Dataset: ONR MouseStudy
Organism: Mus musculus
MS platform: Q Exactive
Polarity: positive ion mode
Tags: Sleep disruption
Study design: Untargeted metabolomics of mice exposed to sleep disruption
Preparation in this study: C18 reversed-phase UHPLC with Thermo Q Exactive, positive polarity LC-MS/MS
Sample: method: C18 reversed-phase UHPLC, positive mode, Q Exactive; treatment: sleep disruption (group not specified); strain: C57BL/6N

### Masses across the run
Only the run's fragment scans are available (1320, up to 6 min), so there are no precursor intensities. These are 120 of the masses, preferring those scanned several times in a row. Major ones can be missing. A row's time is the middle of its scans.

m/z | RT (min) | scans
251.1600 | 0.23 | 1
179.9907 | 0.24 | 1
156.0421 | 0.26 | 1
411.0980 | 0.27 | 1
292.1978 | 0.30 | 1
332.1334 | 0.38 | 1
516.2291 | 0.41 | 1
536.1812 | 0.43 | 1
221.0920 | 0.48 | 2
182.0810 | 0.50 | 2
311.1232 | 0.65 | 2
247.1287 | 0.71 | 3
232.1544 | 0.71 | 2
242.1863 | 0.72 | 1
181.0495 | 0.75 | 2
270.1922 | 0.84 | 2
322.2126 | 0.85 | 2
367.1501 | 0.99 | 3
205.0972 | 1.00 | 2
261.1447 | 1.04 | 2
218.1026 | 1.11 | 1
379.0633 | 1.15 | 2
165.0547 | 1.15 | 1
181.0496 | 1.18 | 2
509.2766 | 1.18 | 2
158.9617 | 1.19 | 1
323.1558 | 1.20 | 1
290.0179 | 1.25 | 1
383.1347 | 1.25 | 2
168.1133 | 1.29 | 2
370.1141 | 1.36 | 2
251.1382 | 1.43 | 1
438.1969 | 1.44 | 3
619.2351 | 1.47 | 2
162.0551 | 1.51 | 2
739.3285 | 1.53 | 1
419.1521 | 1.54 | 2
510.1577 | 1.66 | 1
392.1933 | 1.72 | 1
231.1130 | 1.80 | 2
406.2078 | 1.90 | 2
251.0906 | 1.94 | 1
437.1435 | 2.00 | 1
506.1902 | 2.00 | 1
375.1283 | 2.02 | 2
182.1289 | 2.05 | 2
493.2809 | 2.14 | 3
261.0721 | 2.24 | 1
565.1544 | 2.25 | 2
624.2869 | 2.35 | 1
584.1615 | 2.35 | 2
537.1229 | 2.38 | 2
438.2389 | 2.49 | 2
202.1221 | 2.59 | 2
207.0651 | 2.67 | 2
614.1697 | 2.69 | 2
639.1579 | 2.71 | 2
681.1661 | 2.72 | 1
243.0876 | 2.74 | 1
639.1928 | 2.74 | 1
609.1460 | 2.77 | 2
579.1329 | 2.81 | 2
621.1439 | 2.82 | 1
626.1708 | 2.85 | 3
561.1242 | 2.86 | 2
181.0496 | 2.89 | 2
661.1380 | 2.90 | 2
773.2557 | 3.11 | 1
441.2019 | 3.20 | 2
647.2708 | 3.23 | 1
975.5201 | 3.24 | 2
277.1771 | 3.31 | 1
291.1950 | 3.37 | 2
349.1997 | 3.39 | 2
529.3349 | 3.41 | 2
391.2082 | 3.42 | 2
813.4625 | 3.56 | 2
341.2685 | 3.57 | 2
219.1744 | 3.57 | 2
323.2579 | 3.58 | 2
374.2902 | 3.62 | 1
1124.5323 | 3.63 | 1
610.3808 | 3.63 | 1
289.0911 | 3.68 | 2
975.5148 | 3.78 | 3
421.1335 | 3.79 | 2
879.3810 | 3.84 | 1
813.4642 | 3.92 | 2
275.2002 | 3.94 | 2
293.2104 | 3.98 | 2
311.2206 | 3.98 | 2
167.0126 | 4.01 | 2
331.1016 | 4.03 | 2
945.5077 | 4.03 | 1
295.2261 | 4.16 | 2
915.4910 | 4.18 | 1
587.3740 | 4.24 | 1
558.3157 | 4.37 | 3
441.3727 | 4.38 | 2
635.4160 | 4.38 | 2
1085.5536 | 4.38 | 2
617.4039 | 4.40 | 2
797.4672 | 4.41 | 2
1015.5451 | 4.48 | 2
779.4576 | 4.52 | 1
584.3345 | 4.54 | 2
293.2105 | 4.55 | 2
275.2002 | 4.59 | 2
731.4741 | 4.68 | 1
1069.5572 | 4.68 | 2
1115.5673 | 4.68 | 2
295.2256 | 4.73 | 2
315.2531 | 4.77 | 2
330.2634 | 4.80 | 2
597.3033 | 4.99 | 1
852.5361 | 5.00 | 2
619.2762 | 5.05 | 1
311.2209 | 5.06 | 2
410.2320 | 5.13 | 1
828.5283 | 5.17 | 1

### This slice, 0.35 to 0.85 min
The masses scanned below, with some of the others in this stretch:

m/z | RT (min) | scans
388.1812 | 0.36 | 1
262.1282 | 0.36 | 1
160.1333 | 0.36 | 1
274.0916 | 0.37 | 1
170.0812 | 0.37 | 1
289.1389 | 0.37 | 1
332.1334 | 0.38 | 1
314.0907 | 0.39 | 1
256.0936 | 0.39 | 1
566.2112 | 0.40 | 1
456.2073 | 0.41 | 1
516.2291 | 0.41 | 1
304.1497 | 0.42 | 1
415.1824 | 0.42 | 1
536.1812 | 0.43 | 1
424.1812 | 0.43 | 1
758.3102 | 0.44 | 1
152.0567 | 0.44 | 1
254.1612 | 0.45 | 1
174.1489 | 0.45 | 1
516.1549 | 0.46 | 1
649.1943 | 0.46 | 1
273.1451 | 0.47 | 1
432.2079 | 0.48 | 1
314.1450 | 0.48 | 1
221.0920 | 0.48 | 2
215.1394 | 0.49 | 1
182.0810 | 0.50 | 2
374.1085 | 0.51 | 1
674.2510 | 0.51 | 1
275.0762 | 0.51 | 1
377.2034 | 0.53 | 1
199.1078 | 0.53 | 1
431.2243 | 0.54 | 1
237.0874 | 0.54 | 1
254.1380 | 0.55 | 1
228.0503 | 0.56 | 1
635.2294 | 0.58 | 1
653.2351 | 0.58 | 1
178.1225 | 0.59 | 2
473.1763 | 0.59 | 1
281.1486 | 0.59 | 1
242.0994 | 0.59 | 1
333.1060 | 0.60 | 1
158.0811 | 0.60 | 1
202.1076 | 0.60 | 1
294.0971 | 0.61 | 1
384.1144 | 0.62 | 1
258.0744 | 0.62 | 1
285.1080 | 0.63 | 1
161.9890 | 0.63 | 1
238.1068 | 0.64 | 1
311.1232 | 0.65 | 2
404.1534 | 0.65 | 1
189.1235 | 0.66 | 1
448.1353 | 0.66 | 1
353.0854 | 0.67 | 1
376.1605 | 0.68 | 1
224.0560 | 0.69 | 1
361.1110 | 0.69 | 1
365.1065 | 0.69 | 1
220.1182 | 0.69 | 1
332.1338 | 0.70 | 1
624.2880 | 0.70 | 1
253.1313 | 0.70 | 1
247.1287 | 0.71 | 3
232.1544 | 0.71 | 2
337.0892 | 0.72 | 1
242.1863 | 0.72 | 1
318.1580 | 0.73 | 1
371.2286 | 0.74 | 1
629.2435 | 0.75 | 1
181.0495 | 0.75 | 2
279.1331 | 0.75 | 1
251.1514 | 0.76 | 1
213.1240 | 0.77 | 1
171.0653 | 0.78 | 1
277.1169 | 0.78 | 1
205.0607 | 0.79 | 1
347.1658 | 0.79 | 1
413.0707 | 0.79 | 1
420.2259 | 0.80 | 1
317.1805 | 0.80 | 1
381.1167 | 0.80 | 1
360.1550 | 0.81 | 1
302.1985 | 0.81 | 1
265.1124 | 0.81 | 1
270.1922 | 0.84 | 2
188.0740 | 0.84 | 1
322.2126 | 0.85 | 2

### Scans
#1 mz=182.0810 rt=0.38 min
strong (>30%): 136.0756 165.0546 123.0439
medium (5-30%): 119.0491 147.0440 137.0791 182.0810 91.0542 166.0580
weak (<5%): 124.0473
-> [M+H]+, C9H11NO3, NC(Cc1ccc(O)cc1)C(=O)O, Tyrosine [level 2]. Class: Organic acids and derivatives / Carboxylic acids and derivatives.
Peaks: m/z 91.0542 C7H7+ (loss of C2H5NO3) | m/z 119.0491 C8H7O+ (loss of CH5NO2) | m/z 123.0439 C7H7O2+ (loss of C2H5NO) | m/z 136.0756 C8H10NO+ (loss of CH2O2) | m/z 147.0440 C9H7O2+ (loss of H2O + NH3) | m/z 165.0546 C9H9O3+ (loss of NH3) | m/z 182.0810 precursor

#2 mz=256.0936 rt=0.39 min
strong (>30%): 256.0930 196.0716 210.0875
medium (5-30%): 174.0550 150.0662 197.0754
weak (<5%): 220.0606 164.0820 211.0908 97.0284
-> Ion C10H14N3O5+, likely [M+H]+ of C10H13N3O5; structure open. (p = 0.94).
Peaks: m/z 97.0284 C5H5O2+ | m/z 150.0662 C7H8N3O+ | m/z 164.0820 C8H10N3O+ (loss of C2H4O4) | m/z 196.0716 C8H10N3O3+ (loss of C2H4O2) | m/z 210.0875 C9H12N3O3+ (loss of CH2O2) | m/z 256.0930 precursor

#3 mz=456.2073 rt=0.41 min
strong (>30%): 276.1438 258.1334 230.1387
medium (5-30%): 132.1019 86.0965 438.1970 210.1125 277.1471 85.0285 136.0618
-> Ion C18H34NO12+, likely [M+H]+ of C18H33NO12; structure open. (p = 0.97).
Peaks: m/z 85.0285 C4H5O2+ | m/z 86.0965 C5H12N+ | m/z 132.1019 C6H14NO2+ | m/z 210.1125 C11H16NO3+ | m/z 230.1387 C11H20NO4+ | m/z 258.1334 C12H20NO5+ | m/z 276.1438 C12H22NO6+ | m/z 438.1970 C18H32NO11+ (loss of H2O)
Candidates for C18H33NO12 [M+H]+, with the chance of each: CC(C)CC(NCC1(O)OCC(O)C(OC2OC(CO)C(O)C(O)C2O)C1O)C(=O)O: 0.23 | CC(C)CC(NCC1(O)OC(CO)C(OC2OC(CO)C(O)C(O)C2O)C1O)C(=O)O: 0.13 | not listed: 0.64

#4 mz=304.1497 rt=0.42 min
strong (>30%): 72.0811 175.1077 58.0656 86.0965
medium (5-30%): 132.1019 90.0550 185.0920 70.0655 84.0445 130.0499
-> Ion C12H22N3O6+, likely [M+H]+ of C12H21N3O6; structure open. (p = 0.77).
Peaks: m/z 58.0656 C3H8N+ | m/z 70.0655 C4H8N+ | m/z 72.0811 C4H10N+ | m/z 84.0445 C4H6NO+ | m/z 86.0965 C5H12N+ | m/z 90.0550 C3H8NO2+ | m/z 130.0499 C5H8NO3+ | m/z 132.1019 C6H14NO2+ | m/z 175.1077 C7H15N2O3+ | m/z 185.0920 C8H13N2O3+
Candidates for C12H21N3O6 [M+H]+, with the chance of each: gamma-Glu-Val-Gly, CC(C)C(NC(=O)CCC(N)C(=O)O)C(=O)NCC(=O)O: 0.34 | CC(C)C(N)C(=O)N(CC(=O)O)C(=O)CCC(N)C(=O)O: 0.03 | not listed: 0.63

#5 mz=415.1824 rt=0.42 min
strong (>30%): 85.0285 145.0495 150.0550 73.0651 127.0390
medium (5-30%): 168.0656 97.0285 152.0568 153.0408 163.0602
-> Ion C16H31O12+, likely [M+H]+ of C16H30O12; structure open. (p = 0.99).
Peaks: m/z 73.0651 C4H9O+ | m/z 85.0285 C4H5O2+ | m/z 97.0285 C5H5O2+ | m/z 127.0390 C6H7O3+ | m/z 145.0495 C6H9O4+ | m/z 163.0602 C6H11O5+
Candidates for C16H30O12 [M+H]+, with the chance of each: OCCCCOC1OC(COC2OC(CO)C(O)C(O)C2O)C(O)C(O)C1O: 0.10 | OCC1OC(OCCCCOC2OC(CO)C(O)C(O)C2O)C(O)C(O)C1O: 0.06 | not listed: 0.84

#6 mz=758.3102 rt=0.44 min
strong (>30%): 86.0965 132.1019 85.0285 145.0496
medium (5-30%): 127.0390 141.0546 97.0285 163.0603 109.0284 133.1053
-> Level 4: C28H56NO20S+.
Peaks: m/z 85.0285 C4H5O2+ | m/z 86.0965 C5H12N+ | m/z 97.0285 C5H5O2+ | m/z 109.0284 C6H5O2+ | m/z 127.0390 C6H7O3+ | m/z 132.1019 C6H14NO2+ | m/z 141.0546 C7H9O3+ | m/z 145.0496 C6H9O4+ | m/z 163.0603 C6H11O5+

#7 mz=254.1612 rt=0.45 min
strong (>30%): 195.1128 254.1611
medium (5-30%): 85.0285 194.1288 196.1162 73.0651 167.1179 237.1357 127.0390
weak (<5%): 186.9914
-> Ion C11H20N5O2+, likely [M+H]+ of C11H19N5O2; structure open. (p = 0.98).
Peaks: m/z 73.0651 C4H9O+ | m/z 85.0285 C4H5O2+ | m/z 167.1179 C9H15N2O+ (loss of C2H5N3O) | m/z 194.1288 C10H16N3O+ (loss of CH4N2O) | m/z 195.1128 C10H15N2O2+ (loss of CH5N3) | m/z 237.1357 C11H17N4O2+ (loss of NH3) | m/z 254.1611 precursor
Candidates for C11H19N5O2 [M+H]+, with the chance of each: Verpacamide A, NC(N)=NCCCC1NC(=O)C2CCCN2C1=O: 0.47 | not listed: 0.53

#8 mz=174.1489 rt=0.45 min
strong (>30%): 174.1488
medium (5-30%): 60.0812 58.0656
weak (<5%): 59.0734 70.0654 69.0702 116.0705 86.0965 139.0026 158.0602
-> Ion formula C9H20NO2+; adduct and structure open. (p = 1.00).
Peaks: m/z 58.0656 C3H8N+ | m/z 60.0812 C3H10N+ | m/z 69.0702 C5H9+ | m/z 70.0654 C4H8N+ | m/z 86.0965 C5H12N+ (loss of C4H8O2) | m/z 116.0705 C5H10NO2+ (loss of C4H10) | m/z 174.1488 precursor

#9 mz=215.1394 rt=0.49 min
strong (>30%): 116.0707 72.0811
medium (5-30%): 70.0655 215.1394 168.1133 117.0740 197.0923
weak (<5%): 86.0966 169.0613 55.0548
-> Level 2: Valylproline | C10H18N2O3 | [M+H]+ | C(N)(C(=O)N1CCCC1C(=O)O)C(C)C. Class: Carboxylic acids and derivatives.
Peaks: m/z 55.0548 C4H7+ | m/z 70.0655 C4H8N+ pyrrolinium (proline/pyrrolidine immonium) | m/z 72.0811 C4H10N+ valine immonium | m/z 86.0966 C5H12N+ | m/z 116.0707 C5H10NO2+ (piece *N1CCCC1C(=O)O) | m/z 215.1394 precursor

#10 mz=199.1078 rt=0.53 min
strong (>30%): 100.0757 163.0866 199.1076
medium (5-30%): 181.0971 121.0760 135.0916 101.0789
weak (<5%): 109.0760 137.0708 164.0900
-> Comes out with scan 1, and together they fit one molecule, C9H11NO3, as [M+H]+ there and [M+NH4]+ here. That would make the ion C9H15N2O3+.
Peaks: m/z 100.0757 C5H10NO+ (loss of C4H5NO2) | m/z 109.0760 C6H9N2+ (loss of C3H6O3) | m/z 121.0760 C7H9N2+ (loss of C2H6O3) | m/z 135.0916 C8H11N2+ (loss of CH2O2 + H2O) | m/z 163.0866 C9H11N2O+ (loss of 2 H2O) | m/z 181.0971 C9H13N2O2+ (loss of H2O) | m/z 199.1076 precursor
Candidates for C9H14N2O3 [M+H]+, with the chance of each: 2-Methyl-3-(2',3',4'-trihydroxybutyl)pyrazine, Cc1nccnc1CC(O)C(O)CO: 0.10 | 4-(6-methylpyrazin-2-yl)butane-1,2,3-triol, Cc1cncc(CC(O)C(O)CO)n1: 0.08 | not listed: 0.82

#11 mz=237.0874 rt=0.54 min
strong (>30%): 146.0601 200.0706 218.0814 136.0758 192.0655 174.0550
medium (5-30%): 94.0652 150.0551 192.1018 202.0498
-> [M+H]+ of C11H12N2O4; best candidate, uncertain: Formylkynurenine, NC(CC(=O)c1ccccc1NC=O)C(=O)O. (p = 0.58). Class: Organooxygen compounds.
Peaks: m/z 94.0652 C6H8N+ | m/z 136.0758 C8H10NO+ | m/z 146.0601 C9H8NO+ (loss of C2H5NO3) | m/z 150.0551 C8H8NO2+ (loss of C3H5NO2) | m/z 174.0550 C10H8NO2+ (loss of CH5NO2) | m/z 192.0655 C10H10NO3+ (loss of CH3NO) | m/z 202.0498 C11H8NO3+ (loss of H2O + NH3)
Candidates for C11H12N2O4 [M+H]+, with the chance of each: Formylkynurenine, NC(CC(=O)c1ccccc1NC=O)C(=O)O: 0.58 | not listed: 0.42

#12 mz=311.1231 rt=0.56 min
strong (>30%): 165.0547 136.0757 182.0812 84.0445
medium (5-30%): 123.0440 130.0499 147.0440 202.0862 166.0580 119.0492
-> Putatively Glutamyltyrosine (C14H18N2O6, [M+H]+): NC(CCC(O)=NC(Cc1ccc(O)cc1)C(=O)O)C(=O)O.
Peaks: m/z 84.0445 C4H6NO+ | m/z 119.0492 C8H7O+ | m/z 123.0440 C7H7O2+ | m/z 130.0499 C5H8NO3+ | m/z 136.0757 C8H10NO+ tyrosine immonium | m/z 147.0440 C9H7O2+ | m/z 165.0547 C9H9O3+ (piece *C(Cc1ccc(O)cc1)C(=O)O) | m/z 182.0812 C9H12NO3+ | m/z 202.0862 C12H12NO2+

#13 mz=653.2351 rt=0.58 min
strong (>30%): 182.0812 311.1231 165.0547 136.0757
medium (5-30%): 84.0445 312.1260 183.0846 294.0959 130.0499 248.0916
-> Small ions: 130.0499 C5H8NO3+, 84.0445 C4H6NO+.

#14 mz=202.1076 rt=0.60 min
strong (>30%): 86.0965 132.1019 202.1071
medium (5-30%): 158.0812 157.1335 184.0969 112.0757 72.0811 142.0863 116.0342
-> Ion formula C9H16NO4+; adduct and structure open. (p = 0.99).
Peaks: m/z 72.0811 C4H10N+ | m/z 86.0965 C5H12N+ | m/z 112.0757 C6H10NO+ (loss of C3H6O3) | m/z 116.0342 C4H6NO3+ (loss of C5H10O) | m/z 132.1019 C6H14NO2+ (loss of C3H2O2) | m/z 142.0863 C7H12NO2+ (loss of C2H4O2) | m/z 158.0812 C7H12NO3+ (loss of C2H4O) | m/z 184.0969 C9H14NO3+ (loss of H2O) | m/z 202.1071 precursor

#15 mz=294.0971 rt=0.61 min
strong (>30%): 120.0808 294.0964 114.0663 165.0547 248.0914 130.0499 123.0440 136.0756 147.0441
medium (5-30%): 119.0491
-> Appears at about the same time as scan 12, and the two masses fit one molecule, C14H18N2O6, as [M+H]+ there and [M+H-NH3]+ here. The ion is then C14H16NO6+.
Peaks: m/z 119.0491 C8H7O+ | m/z 120.0808 C8H10N+ | m/z 123.0440 C7H7O2+ | m/z 130.0499 C5H8NO3+ | m/z 136.0756 C8H10NO+ | m/z 147.0441 C9H7O2+ | m/z 165.0547 C9H9O3+ | m/z 248.0914 C13H14NO4+ (loss of CH2O2) | m/z 294.0964 precursor

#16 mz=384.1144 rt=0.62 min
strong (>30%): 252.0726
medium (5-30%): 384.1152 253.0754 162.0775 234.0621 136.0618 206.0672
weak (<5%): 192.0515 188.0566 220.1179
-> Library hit: S-N6-succinyladenosine; C14H17N5O8; [M+H]+; O=C(O)CC(Nc1ncnc2c1ncn2C1OC(CO)C(O)C1O)C(=O)O.
Peaks: m/z 136.0618 C5H6N5+ protonated adenine | m/z 162.0775 C7H8N5+ | m/z 188.0566 C8H6N5O+ | m/z 252.0726 C9H10N5O4+ (piece *n1cnc2c(NC(CC(=O)O)C(=O)O)ncnc21) | m/z 384.1152 precursor

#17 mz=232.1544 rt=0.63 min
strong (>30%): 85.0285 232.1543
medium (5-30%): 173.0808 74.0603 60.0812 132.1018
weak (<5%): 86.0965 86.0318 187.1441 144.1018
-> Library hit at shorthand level: CAR 4:0 | C11H21NO4 | [M+H]+.
Peaks: m/z 60.0812 C3H10N+ | m/z 85.0285 C4H5O2+ | m/z 144.1018 C7H14NO2+ (loss of C4H8O2) | m/z 173.0808 C8H13O4+ (loss of C3H9N) | m/z 232.1543 precursor

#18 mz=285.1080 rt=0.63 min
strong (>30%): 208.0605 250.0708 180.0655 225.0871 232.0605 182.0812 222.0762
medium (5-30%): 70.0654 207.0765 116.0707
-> Ion formula C12H17N2O6+; adduct and structure open. (p = 0.99).
Peaks: m/z 70.0654 C4H8N+ | m/z 116.0707 C5H10NO2+ | m/z 180.0655 C9H10NO3+ | m/z 182.0812 C9H12NO3+ | m/z 207.0765 C10H11N2O3+ (loss of C2H6O3) | m/z 208.0605 C10H10NO4+ (loss of C2H7NO2) | m/z 222.0762 C11H12NO4+ (loss of CH5NO2) | m/z 225.0871 C10H13N2O4+ (loss of C2H4O2) | m/z 232.0605 C12H10NO4+ (loss of 2 H2O + NH3) | m/z 250.0708 C12H12NO5+ (loss of H2O + NH3)

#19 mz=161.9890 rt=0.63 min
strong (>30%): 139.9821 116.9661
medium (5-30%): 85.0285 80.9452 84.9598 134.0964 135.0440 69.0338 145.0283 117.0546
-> No confident match or formula.

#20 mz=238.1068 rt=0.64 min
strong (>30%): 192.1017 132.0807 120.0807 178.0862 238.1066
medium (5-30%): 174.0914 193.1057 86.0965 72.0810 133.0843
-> Ion C12H16NO4+, likely [M+H]+ of C12H15NO4; structure open. (p = 0.98).
Peaks: m/z 72.0810 C4H10N+ | m/z 86.0965 C5H12N+ | m/z 120.0807 C8H10N+ | m/z 132.0807 C9H10N+ | m/z 174.0914 C11H12NO+ (loss of CH2O2 + H2O) | m/z 178.0862 C10H12NO2+ (loss of C2H4O2) | m/z 192.1017 C11H14NO2+ (loss of CH2O2) | m/z 238.1066 precursor
Candidates for C12H15NO4 [M+H]+, with the chance of each: 2-[(2-methoxyacetyl)amino]-3-phenylpropanoic acid, COCC(=O)NC(Cc1ccccc1)C(=O)O: 0.10 | 2-(2-carboxyethylamino)-3-phenylpropanoic acid, O=C(O)CCNC(Cc1ccccc1)C(=O)O (in silico): 0.05 | not listed: 0.85

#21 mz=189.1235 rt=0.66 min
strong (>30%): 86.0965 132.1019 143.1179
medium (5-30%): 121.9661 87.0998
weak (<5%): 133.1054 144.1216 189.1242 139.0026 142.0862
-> Ion C8H17N2O3+, likely [M+H]+ of C8H16N2O3; structure open. (p = 0.96). Class: Carboxylic acids and derivatives.
Peaks: m/z 86.0965 C5H12N+ | m/z 132.1019 C6H14NO2+ (loss of C2H3NO) | m/z 143.1179 C7H15N2O+ (loss of CH2O2) | m/z 189.1242 precursor
Candidates for C8H16N2O3 [M+H]+, with the chance of each: Gly-Ile, CCC(C)C(NC(=O)CN)C(=O)O: 0.15 | Gly-Leu, CC(C)CC(NC(=O)CN)C(=O)O: 0.12 | not listed: 0.73

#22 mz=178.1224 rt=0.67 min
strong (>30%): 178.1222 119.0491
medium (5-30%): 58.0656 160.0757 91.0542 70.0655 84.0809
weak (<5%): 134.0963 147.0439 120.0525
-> Ion formula C11H16NO+; adduct and structure open. (p = 0.99).
Peaks: m/z 58.0656 C3H8N+ | m/z 70.0655 C4H8N+ | m/z 84.0809 C5H10N+ (loss of C6H6O) | m/z 91.0542 C7H7+ (loss of C4H9NO) | m/z 119.0491 C8H7O+ (loss of C3H9N) | m/z 134.0963 C9H12N+ (loss of C2H4O) | m/z 178.1222 precursor
Candidates for C11H16NO [M]+, with the chance of each: (2-formylphenyl)methyl-trimethylazanium, C[N+](C)(C)Cc1ccccc1C=O: 0.28 | (3-formylphenyl)methyl-trimethylazanium, C[N+](C)(C)Cc1cccc(C=O)c1: 0.22 | trimethyl(phenacyl)azanium, C[N+](C)(C)CC(=O)c1ccccc1: 0.10 | not listed: 0.40

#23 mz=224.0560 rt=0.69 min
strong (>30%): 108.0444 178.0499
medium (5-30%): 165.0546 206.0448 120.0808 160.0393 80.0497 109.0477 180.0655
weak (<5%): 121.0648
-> Ion C10H10NO5+, likely [M+H]+ of C10H9NO5; structure open. (p = 0.74).
Peaks: m/z 80.0497 C5H6N+ | m/z 108.0444 C6H6NO+ | m/z 121.0648 C8H9O+ | m/z 160.0393 C9H6NO2+ (loss of CH2O2 + H2O) | m/z 165.0546 C9H9O3+ (loss of CHNO2) | m/z 178.0499 C9H8NO3+ (loss of CH2O2) | m/z 180.0655 C9H10NO3+ (loss of CO2) | m/z 206.0448 C10H8NO4+ (loss of H2O)
Candidates for C10H9NO5 [M+H]+, with the chance of each: O=Cc1ccc2n1C(CC(=O)O)C(=O)OC2 (in silico): 0.09 | O=C1C=CC(=NC(CC(=O)O)C(=O)O)C=C1 (in silico): 0.04 | not listed: 0.87

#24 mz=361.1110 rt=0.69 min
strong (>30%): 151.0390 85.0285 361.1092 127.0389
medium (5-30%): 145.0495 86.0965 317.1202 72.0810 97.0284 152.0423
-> Losses from the precursor: CO2 to 317.1202. Small ions: 86.0965 C5H12N+, 85.0285 C4H5O2+, 72.0810 C4H10N+. Often a marker: 86.0965 (leucine or isoleucine immonium); isomers are possible.

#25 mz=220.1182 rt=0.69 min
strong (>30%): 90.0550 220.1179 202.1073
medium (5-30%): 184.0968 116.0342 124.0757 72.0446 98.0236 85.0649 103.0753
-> Neutral formula C9H17NO5 ([M+H]+); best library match pantothenic acid, SMILES CC(C)(CO)C(O)C(=O)NCCC(=O)O.
Peaks: m/z 72.0446 C3H6NO+ | m/z 85.0649 C5H9O+ | m/z 90.0550 C3H8NO2+ | m/z 98.0236 C4H4NO2+ | m/z 103.0753 C5H11O2+ (piece *C(O)C(C)(C)CO) | m/z 116.0342 C4H6NO3+ (piece *C(=O)NCCC(=O)O) | m/z 124.0757 C7H10NO+ | m/z 184.0968 C9H14NO3+ (loss of 2 H2O) | m/z 202.1073 C9H16NO4+ (loss of H2O) | m/z 220.1179 precursor

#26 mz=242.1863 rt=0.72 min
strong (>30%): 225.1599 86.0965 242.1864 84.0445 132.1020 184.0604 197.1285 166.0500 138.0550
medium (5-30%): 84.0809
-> Best ion formula, uncertain: C12H24N3O2+. (p = 0.76).
Peaks: m/z 84.0445 C4H6NO+ | m/z 84.0809 C5H10N+ | m/z 86.0965 C5H12N+ | m/z 132.1020 C6H14NO2+ | m/z 197.1285 C10H17N2O2+ (loss of C2H7N) | m/z 225.1599 C12H21N2O2+ (loss of NH3) | m/z 242.1864 precursor
Candidates, with the chance of each: 3-(4-aminobutyl)-6-(2-methylpropyl)piperazine-2,5-dione, CC(C)CC1NC(=O)C(CCCCN)NC1=O as [M+H]+: 0.15 | H-Lys-Leu-OH, CC(C)CC(NC(=O)C(N)CCCCN)C(=O)O as [M+H-H2O]+: 0.04 | not listed: 0.81

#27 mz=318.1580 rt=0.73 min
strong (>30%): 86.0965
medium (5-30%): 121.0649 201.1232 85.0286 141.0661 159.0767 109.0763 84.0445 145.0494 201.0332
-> Small ions: 109.0763 C6H9N2+, 86.0965 C5H12N+, 85.0286 C4H5O2+, 84.0445 C4H6NO+. Often a marker: 86.0965 (leucine or isoleucine immonium); isomers are possible.

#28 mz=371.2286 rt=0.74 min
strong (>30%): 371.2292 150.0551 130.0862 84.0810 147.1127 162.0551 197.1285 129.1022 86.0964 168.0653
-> Best ion formula, uncertain: C17H31N4O5+. (p = 0.68).
Peaks: m/z 84.0810 C5H10N+ | m/z 86.0964 C5H12N+ | m/z 129.1022 C6H13N2O+ | m/z 130.0862 C6H12NO2+ | m/z 147.1127 C6H15N2O2+ | m/z 150.0551 C8H8NO2+ | m/z 162.0551 C9H8NO2+ | m/z 168.0653 C8H10NO3+ | m/z 197.1285 C10H17N2O2+ | m/z 371.2292 precursor

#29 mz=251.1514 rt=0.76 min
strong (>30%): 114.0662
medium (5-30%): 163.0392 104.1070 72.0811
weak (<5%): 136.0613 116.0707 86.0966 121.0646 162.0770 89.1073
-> Small ions: 104.1070 C5H14NO+, 72.0811 C4H10N+.

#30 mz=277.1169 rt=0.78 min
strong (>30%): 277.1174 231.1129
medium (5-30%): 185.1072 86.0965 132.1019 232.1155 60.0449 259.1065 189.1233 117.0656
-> Best ion formula, uncertain: C14H17N2O4+. (p = 0.65).
Peaks: m/z 60.0449 C2H6NO+ | m/z 86.0965 C5H12N+ | m/z 117.0656 C4H9N2O2+ | m/z 185.1072 C12H13N2+ (loss of C2H4O4) | m/z 231.1129 C13H15N2O2+ (loss of CH2O2) | m/z 259.1065 C14H15N2O3+ (loss of H2O) | m/z 277.1174 precursor

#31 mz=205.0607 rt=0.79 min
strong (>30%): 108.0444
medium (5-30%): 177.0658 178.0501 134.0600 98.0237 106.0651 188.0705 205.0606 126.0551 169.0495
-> Best ion formula, uncertain: C10H9N2O3+. (p = 0.53).
Peaks: m/z 98.0237 C4H4NO2+ | m/z 106.0651 C7H8N+ (loss of C3HNO3) | m/z 108.0444 C6H6NO+ (loss of C4H3NO2) | m/z 134.0600 C8H8NO+ (loss of C2HNO2) | m/z 177.0658 C9H9N2O2+ (loss of CO) | m/z 178.0501 C9H8NO3+ (loss of HCN) | m/z 205.0606 precursor

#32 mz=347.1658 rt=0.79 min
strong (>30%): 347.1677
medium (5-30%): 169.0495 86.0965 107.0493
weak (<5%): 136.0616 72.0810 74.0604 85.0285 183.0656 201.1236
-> Small ions: 107.0493 C7H7O+, 86.0965 C5H12N+, 85.0285 C4H5O2+, 74.0604 C3H8NO+, 72.0810 C4H10N+. Often a marker: 86.0965 (leucine or isoleucine immonium); isomers are possible.

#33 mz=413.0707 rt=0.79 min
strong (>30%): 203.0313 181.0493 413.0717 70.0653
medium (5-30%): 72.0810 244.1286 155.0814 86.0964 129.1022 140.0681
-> Ranked ion formulas (unconfirmed): C11H18N4O11P+, score 0.27. Small ions: 86.0964 C5H12N+, 72.0810 C4H10N+, 70.0653 C4H8N+. Often a marker: 86.0964 (leucine or isoleucine immonium), 70.0653 (proline immonium); isomers are possible.

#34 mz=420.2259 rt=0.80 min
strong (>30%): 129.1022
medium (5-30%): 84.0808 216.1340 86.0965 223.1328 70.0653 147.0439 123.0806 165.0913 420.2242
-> Small ions: 86.0965 C5H12N+, 84.0808 C5H10N+, 70.0653 C4H8N+. Often a marker: 86.0965 (leucine or isoleucine immonium), 84.0808 (lysine or pipecolate immonium); isomers are possible.

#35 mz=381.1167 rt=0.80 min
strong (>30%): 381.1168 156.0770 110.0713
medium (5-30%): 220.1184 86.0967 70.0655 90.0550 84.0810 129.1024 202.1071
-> Ranked ion formulas (unconfirmed): C12H22N4O8P+, score 0.10. Small ions: 90.0550 C3H8NO2+, 86.0967 C5H12N+, 84.0810 C5H10N+, 70.0655 C4H8N+. Often a marker: 86.0967 (leucine or isoleucine immonium), 84.0810 (lysine or pipecolate immonium), 70.0655 (proline immonium); isomers are possible.

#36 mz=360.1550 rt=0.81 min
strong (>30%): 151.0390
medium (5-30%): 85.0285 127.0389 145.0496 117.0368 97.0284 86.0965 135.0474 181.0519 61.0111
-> Ion C18H22N3O5+, likely [M+H]+ of C18H21N3O5; structure open. (p = 0.74).
Peaks: m/z 85.0285 C4H5O2+ | m/z 86.0965 C5H12N+ | m/z 97.0284 C5H5O2+ | m/z 127.0389 C6H7O3+ | m/z 145.0496 C6H9O4+ | m/z 151.0390 C8H7O3+

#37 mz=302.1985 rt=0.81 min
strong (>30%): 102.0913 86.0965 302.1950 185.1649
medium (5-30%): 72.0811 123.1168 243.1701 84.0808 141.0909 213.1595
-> Ranked ion formulas (unconfirmed): C14H29N3O2P+, score 0.10. Small ions: 123.1168 C9H15+, 86.0965 C5H12N+, 84.0808 C5H10N+, 72.0811 C4H10N+. Often a marker: 86.0965 (leucine or isoleucine immonium), 84.0808 (lysine or pipecolate immonium); isomers are possible.

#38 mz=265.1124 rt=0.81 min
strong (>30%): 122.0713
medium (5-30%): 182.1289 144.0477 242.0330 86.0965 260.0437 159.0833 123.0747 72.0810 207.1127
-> Best ion formula, uncertain: C12H17N4OS+. A better scan would help confirm this. (p = 0.87).
Peaks: m/z 72.0810 C4H10N+ | m/z 86.0965 C5H12N+ | m/z 122.0713 C6H8N3+ | m/z 144.0477 C6H10NOS+ | m/z 159.0833 C8H15OS+

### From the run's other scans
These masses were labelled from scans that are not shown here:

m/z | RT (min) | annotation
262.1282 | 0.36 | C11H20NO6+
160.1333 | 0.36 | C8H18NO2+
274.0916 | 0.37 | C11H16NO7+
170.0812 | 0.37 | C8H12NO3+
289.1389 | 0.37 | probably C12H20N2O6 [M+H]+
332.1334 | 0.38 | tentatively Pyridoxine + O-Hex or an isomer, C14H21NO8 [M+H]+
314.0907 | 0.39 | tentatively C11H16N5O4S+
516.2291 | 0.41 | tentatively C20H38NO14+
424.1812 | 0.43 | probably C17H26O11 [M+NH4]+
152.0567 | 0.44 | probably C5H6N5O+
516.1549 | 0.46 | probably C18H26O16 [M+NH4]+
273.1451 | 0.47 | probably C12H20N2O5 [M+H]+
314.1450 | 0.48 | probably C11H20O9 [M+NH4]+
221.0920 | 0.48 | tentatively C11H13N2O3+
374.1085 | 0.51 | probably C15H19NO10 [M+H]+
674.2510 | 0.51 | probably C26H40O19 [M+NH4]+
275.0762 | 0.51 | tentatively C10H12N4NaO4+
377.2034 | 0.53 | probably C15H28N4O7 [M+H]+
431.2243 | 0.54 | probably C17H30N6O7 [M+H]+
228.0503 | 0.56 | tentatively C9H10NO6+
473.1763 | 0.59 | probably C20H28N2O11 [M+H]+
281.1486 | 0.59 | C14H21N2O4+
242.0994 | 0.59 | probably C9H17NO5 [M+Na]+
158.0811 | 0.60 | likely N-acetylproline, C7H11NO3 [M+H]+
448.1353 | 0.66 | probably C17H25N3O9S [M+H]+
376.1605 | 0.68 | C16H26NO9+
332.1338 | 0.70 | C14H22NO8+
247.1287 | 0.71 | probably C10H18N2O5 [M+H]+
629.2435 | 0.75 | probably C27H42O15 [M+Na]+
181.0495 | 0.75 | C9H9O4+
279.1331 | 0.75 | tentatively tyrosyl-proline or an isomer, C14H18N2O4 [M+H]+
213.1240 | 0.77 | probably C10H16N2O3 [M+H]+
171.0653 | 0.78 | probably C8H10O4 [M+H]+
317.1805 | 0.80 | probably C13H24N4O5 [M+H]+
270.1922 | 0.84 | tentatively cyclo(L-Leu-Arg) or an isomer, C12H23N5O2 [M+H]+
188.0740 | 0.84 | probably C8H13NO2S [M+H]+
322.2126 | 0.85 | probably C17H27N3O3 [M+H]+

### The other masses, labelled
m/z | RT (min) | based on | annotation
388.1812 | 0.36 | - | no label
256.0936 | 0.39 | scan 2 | probably C10H13N3O5 [M+H]+
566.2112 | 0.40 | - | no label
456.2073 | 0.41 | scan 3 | probably C18H33NO12 [M+H]+
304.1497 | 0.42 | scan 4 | probably C12H21N3O6 [M+H]+
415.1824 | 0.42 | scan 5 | probably C16H30O12 [M+H]+
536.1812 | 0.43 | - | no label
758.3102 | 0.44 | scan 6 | C28H56NO20S+
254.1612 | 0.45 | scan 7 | probably C11H19N5O2 [M+H]+
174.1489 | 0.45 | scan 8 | C9H20NO2+
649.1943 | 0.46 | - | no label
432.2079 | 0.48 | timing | probably [M+NH4]+ of the molecule that gives 415.1824 (C16H30O12)
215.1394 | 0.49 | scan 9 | putatively Valylproline, C10H18N2O3 [M+H]+
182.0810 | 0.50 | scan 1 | putatively Tyrosine, C9H11NO3 [M+H]+
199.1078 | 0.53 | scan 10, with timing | probably [M+NH4]+ of the molecule that gives 182.0810 (putatively Tyrosine)
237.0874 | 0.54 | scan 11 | tentatively Formylkynurenine, C11H12N2O4 [M+H]+
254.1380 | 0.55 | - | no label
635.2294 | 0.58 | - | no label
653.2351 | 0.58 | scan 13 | no label
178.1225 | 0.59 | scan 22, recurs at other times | C11H16NO+ (perhaps background, or a peak's tail)
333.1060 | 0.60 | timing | probably [M+Na]+ of the molecule that gives 311.1232 (putatively Glutamyltyrosine)
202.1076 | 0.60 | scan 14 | C9H16NO4+
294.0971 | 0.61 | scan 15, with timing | probably [M+H-NH3]+ of the molecule that gives 311.1232 (putatively Glutamyltyrosine)
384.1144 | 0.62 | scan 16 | putatively S-N6-succinyladenosine, C14H17N5O8 [M+H]+
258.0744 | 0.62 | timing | probably [M+K]+ of the molecule that gives 220.1182 (putatively pantothenic acid)
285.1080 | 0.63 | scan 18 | C12H17N2O6+
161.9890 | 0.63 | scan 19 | no label
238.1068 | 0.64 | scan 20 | probably C12H15NO4 [M+H]+
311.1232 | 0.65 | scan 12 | putatively Glutamyltyrosine, C14H18N2O6 [M+H]+
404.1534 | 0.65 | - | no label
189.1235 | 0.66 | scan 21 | probably C8H16N2O3 [M+H]+
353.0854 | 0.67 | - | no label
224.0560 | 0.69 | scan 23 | probably C10H9NO5 [M+H]+
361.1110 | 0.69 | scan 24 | no label
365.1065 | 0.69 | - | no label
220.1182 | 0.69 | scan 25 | putatively pantothenic acid, C9H17NO5 [M+H]+
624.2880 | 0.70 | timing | probably [M+NH4]+ of the molecule that gives 629.2435 (C27H42O15)
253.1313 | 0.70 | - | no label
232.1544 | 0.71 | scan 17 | putatively CAR 4:0, C11H21NO4 [M+H]+
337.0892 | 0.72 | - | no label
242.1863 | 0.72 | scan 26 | tentatively C12H24N3O2+
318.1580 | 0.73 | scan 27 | no label
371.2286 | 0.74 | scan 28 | tentatively C17H31N4O5+
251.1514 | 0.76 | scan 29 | no label
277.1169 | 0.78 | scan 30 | tentatively C14H17N2O4+
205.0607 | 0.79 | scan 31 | tentatively C10H9N2O3+
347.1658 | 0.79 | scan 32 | no label
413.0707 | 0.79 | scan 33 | no label
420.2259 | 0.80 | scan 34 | no label
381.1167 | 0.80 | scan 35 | no label
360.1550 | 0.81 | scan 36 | probably C18H21N3O5 [M+H]+
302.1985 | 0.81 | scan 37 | no label
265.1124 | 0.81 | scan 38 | tentatively C12H17N4OS+

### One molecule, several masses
- At 0.42 min, 2 masses probably come from one molecule, C16H30O12: 415.1824 [M+H]+ and 432.2079 [M+NH4]+.
- At 0.50 min, 2 masses probably come from one molecule, putatively Tyrosine (C9H11NO3): 182.0810 [M+H]+ and 199.1078 [M+NH4]+.
- At 0.65 min, 3 masses probably come from one molecule, putatively Glutamyltyrosine (C14H18N2O6): 311.1232 [M+H]+, 333.1060 [M+Na]+ and 294.0971 [M+H-NH3]+.
- At 0.69 min, 2 masses probably come from one molecule, putatively pantothenic acid (C9H17NO5): 220.1182 [M+H]+ and 258.0744 [M+K]+.
- At 0.75 min, 2 masses probably come from one molecule, C27H42O15: 629.2435 [M+Na]+ and 624.2880 [M+NH4]+.